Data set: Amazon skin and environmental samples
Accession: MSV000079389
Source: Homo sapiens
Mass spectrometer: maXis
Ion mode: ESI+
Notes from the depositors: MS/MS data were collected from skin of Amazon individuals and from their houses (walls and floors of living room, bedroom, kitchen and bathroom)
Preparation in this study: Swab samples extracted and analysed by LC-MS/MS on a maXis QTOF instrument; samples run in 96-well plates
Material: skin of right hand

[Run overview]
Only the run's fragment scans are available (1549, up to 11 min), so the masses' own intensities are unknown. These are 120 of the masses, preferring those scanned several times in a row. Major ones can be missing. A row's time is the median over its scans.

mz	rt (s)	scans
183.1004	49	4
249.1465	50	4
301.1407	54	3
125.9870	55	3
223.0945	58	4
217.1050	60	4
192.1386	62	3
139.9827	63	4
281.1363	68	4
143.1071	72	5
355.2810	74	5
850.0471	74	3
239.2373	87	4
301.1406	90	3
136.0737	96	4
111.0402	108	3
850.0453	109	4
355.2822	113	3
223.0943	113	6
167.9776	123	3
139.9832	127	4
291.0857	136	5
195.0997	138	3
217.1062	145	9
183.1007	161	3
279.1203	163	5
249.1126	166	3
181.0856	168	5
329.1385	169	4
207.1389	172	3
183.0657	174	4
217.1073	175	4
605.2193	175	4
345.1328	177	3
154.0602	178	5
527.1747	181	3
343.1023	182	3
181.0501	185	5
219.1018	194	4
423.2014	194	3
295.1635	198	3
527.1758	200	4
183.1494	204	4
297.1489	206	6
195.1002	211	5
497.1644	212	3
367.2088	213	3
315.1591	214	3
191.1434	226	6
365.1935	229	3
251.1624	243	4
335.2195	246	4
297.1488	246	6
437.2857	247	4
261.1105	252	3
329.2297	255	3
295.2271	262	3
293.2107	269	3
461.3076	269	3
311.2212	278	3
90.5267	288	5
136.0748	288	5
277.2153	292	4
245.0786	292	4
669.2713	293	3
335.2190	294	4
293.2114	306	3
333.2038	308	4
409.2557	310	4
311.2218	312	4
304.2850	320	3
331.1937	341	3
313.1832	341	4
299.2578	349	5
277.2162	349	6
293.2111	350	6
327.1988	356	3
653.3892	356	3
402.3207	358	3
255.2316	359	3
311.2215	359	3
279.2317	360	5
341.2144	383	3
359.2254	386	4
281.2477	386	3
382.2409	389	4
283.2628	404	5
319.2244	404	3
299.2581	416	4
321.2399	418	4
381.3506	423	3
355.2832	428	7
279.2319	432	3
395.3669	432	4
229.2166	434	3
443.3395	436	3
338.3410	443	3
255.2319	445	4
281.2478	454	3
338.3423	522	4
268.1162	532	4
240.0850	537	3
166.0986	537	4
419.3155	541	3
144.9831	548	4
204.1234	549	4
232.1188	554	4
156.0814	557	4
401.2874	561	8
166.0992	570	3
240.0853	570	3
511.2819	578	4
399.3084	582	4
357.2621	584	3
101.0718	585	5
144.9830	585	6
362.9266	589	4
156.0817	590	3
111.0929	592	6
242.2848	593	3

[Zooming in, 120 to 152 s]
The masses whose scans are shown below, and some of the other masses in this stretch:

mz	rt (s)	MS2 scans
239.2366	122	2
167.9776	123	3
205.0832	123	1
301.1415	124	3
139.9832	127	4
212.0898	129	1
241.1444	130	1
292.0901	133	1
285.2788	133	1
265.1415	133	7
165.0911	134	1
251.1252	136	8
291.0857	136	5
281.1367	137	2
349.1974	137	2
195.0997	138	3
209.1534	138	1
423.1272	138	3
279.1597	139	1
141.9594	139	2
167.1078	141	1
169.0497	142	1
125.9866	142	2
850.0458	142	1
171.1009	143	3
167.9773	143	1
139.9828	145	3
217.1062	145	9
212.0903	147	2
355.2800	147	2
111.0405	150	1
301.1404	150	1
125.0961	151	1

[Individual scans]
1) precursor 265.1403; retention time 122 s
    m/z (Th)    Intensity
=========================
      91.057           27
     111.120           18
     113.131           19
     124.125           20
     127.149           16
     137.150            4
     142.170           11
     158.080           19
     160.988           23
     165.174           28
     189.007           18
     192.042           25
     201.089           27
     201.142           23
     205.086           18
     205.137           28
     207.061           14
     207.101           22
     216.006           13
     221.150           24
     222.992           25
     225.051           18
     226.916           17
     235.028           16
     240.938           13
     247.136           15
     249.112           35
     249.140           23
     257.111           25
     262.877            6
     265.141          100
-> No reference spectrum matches. No formula scored well. Losses from the precursor: CO2 to 221.150. Low-mass fragments fit 127.149 C9H19+.

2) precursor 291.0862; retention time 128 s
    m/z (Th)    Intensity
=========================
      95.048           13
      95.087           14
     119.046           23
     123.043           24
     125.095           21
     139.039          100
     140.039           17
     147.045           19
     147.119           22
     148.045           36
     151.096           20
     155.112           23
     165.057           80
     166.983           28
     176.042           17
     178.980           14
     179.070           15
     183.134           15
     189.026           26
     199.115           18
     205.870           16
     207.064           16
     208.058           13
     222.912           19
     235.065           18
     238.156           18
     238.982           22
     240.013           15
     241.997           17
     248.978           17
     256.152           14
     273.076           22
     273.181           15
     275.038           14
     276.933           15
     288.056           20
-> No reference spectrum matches. No formula scored well. Losses from the precursor: H2O to 273.076.

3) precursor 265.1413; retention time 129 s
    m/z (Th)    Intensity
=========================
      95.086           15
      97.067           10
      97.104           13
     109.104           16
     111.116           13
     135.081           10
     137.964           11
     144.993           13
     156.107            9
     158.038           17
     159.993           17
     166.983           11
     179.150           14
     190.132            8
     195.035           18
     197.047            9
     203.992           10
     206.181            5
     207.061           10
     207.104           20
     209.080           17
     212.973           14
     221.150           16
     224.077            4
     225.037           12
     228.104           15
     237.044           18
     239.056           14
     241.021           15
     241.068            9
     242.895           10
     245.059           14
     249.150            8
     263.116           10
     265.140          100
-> Tentative composition C13H22NaO4+. Another ion of the same compound would help confirm this. Some main peaks are unassigned, so the spectrum may be mixed.

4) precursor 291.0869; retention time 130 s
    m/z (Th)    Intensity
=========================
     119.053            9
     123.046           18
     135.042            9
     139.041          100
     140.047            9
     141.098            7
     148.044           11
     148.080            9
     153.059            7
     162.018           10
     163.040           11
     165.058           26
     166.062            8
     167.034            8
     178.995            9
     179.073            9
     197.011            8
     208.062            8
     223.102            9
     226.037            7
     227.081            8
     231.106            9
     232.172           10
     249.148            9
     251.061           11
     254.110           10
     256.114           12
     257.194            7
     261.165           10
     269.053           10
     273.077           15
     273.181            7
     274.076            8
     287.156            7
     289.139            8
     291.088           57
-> The ion is C15H15O6+. Some main peaks are unassigned, so the spectrum may be mixed.

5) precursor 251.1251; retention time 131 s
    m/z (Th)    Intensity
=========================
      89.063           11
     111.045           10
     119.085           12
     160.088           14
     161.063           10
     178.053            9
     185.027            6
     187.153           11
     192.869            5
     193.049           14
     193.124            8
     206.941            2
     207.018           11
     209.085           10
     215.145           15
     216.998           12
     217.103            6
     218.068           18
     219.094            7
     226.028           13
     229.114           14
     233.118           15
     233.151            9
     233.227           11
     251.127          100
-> Tentative composition C12H20NaO4+. A better scan would help confirm this.

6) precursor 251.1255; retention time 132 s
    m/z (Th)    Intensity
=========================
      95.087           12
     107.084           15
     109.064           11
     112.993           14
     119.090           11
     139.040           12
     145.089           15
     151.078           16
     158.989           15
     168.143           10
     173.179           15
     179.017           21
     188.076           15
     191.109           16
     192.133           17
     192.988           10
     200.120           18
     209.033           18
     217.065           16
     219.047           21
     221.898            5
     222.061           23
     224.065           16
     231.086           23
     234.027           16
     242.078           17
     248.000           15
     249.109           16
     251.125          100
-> Tentative composition C12H20NaO4+. A better scan would help confirm this. Some main peaks are unassigned, so the spectrum may be mixed.

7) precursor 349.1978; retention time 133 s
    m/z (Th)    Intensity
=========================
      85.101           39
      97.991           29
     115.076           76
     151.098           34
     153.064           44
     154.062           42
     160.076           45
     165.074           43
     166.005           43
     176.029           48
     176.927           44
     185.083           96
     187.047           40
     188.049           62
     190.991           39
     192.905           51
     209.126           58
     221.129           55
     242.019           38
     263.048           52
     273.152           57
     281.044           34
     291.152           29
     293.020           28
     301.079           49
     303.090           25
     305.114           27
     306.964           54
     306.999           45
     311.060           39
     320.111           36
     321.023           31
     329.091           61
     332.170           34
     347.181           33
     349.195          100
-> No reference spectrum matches. No formula scored well. Losses from the precursor: NH3 to 332.170. Low-mass fragments fit 115.076 C6H11O2+, 85.101 C6H13+.

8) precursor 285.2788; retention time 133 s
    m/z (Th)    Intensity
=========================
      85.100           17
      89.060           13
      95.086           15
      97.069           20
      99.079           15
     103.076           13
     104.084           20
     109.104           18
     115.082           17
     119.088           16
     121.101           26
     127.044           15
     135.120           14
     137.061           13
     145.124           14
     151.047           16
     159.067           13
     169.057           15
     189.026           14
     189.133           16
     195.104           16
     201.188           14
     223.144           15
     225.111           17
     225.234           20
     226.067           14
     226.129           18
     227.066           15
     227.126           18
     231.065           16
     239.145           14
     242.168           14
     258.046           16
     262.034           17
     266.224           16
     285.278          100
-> Tentative composition C18H37O2+. Some main peaks are unassigned, so the spectrum may be mixed.

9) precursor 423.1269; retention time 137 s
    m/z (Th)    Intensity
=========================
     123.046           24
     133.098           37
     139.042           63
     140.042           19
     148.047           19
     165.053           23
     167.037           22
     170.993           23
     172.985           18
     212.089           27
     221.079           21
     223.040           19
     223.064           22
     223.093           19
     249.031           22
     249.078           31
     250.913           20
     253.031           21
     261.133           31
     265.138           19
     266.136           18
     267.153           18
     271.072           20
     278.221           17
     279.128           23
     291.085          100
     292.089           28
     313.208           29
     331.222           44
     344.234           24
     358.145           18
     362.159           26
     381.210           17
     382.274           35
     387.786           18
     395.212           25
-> Tentative composition C18H24NaO10+. Some main peaks are unassigned, so the spectrum may be mixed.

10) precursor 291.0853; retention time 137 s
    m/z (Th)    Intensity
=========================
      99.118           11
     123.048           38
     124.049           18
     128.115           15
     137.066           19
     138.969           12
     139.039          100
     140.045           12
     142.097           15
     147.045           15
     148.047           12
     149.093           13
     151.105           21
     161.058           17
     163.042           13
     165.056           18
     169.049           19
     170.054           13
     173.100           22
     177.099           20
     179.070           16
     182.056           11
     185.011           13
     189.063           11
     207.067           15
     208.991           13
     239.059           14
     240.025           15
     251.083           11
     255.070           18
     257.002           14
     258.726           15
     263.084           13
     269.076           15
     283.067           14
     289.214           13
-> Tentative composition C15H15O6+. Some main peaks are unassigned, so the spectrum may be mixed.

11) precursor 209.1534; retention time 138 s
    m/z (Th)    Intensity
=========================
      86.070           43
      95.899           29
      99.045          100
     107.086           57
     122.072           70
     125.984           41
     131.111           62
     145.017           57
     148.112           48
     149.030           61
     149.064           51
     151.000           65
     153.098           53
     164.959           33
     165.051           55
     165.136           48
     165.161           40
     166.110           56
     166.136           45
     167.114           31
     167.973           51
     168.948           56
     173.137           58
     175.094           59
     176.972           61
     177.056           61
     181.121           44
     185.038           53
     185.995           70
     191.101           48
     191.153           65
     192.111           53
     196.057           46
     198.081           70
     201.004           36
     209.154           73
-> Tentative composition C13H21O2+. Some main peaks are unassigned, so the spectrum may be mixed.

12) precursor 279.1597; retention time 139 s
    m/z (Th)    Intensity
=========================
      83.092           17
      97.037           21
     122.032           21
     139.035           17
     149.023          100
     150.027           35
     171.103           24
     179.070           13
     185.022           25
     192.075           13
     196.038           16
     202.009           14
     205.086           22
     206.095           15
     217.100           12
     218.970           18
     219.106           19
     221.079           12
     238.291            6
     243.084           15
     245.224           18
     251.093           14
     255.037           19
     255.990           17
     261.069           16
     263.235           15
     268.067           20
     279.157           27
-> Tentatively Dibutyl phthalate, CCCCOC(=O)c1ccccc1C(=O)OCCCC or a related isomer (C16H22O4, [M+H]+). Some main peaks are unassigned, so the spectrum may be mixed.

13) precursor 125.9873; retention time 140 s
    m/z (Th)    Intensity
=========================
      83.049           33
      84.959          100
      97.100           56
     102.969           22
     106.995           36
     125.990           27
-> Tentative composition C3H6Cl2N+. A better scan would help confirm this.

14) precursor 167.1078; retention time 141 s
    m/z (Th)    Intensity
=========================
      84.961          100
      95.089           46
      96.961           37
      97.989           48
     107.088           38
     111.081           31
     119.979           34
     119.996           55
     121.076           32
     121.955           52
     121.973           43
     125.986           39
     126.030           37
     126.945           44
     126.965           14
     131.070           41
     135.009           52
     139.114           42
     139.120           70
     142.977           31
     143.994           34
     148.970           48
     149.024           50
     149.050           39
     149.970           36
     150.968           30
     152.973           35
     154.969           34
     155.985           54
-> Tentative composition C10H15O2+. A better scan would help confirm this. Some main peaks are unassigned, so the spectrum may be mixed.

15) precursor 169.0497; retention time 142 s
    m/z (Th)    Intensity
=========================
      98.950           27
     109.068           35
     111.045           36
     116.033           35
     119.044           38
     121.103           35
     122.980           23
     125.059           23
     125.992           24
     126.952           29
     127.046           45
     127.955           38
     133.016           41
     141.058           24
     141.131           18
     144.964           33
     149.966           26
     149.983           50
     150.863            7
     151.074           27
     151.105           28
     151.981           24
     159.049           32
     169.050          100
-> The ion is C8H9O4+. A better scan would help confirm this. Some main peaks are unassigned, so the spectrum may be mixed.

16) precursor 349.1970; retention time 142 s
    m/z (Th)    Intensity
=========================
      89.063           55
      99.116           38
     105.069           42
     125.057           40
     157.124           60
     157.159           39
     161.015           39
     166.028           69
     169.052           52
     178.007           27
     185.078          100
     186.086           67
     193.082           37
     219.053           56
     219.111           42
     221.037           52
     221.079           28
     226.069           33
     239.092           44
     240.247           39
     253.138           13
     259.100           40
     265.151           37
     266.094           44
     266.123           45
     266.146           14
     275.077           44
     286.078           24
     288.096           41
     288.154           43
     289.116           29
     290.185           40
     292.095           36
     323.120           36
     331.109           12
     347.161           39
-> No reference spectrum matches. No formula scored well. Low-mass fragments fit 157.159 C10H21O+, 105.069 C8H9+, 99.116 C7H15+.

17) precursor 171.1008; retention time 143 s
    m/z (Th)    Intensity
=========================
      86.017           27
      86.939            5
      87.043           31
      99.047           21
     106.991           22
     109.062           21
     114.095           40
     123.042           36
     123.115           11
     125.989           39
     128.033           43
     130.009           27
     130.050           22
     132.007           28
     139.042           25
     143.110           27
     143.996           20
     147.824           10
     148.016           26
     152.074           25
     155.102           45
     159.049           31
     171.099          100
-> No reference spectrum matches. No formula scored well. Low-mass fragments fit 87.043 C4H7O2+.

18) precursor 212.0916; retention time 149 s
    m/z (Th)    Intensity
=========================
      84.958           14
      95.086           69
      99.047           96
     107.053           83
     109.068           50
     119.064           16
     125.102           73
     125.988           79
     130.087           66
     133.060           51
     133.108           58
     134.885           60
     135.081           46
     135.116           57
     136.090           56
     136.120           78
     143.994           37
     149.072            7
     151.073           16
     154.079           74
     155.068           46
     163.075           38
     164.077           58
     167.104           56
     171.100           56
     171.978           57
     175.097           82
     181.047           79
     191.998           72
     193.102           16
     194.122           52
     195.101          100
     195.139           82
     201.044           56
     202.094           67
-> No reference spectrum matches. No formula scored well. Low-mass fragments fit 135.081 C9H11O+, 130.087 C6H12NO2+, 95.086 C7H11+.

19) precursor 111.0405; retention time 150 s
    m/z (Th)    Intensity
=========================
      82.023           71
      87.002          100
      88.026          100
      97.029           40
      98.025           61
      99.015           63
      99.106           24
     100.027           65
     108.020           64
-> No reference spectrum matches. No formula scored well.

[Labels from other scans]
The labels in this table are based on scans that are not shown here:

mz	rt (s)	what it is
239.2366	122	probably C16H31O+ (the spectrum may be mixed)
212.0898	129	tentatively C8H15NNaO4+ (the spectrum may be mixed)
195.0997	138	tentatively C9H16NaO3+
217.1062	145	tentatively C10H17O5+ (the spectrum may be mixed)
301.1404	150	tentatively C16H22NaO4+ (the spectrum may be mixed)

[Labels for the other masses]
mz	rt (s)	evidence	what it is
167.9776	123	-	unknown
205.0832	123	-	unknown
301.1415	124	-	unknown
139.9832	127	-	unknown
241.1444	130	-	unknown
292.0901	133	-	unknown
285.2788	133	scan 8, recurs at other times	tentatively C18H37O2+ (the spectrum may be mixed) (perhaps background, or a peak's tail)
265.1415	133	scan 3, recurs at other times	tentatively C13H22NaO4+ (the spectrum may be mixed) (perhaps background, or a peak's tail)
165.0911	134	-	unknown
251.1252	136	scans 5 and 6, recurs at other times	tentatively C12H20NaO4+ (perhaps background, or a peak's tail)
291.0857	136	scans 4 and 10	probably C15H15O6+ (the spectrum may be mixed)
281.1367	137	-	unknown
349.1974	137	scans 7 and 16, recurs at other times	unknown (perhaps background, or a peak's tail)
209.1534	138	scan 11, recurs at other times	tentatively C13H21O2+ (the spectrum may be mixed) (perhaps background, or a peak's tail)
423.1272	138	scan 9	tentatively C18H24NaO10+ (the spectrum may be mixed)
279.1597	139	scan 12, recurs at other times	tentatively Dibutyl phthalate or an isomer, C16H22O4 [M+H]+ (the spectrum may be mixed), usually a lab contaminant (perhaps background, or a peak's tail)
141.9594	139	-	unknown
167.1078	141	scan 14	tentatively C10H15O2+ (the spectrum may be mixed)
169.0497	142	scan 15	probably C8H9O4+ (the spectrum may be mixed)
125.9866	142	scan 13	tentatively C3H6Cl2N+
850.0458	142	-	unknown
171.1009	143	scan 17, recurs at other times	unknown (perhaps background, or a peak's tail)
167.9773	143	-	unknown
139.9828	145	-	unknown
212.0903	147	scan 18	unknown
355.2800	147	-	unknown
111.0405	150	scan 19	unknown
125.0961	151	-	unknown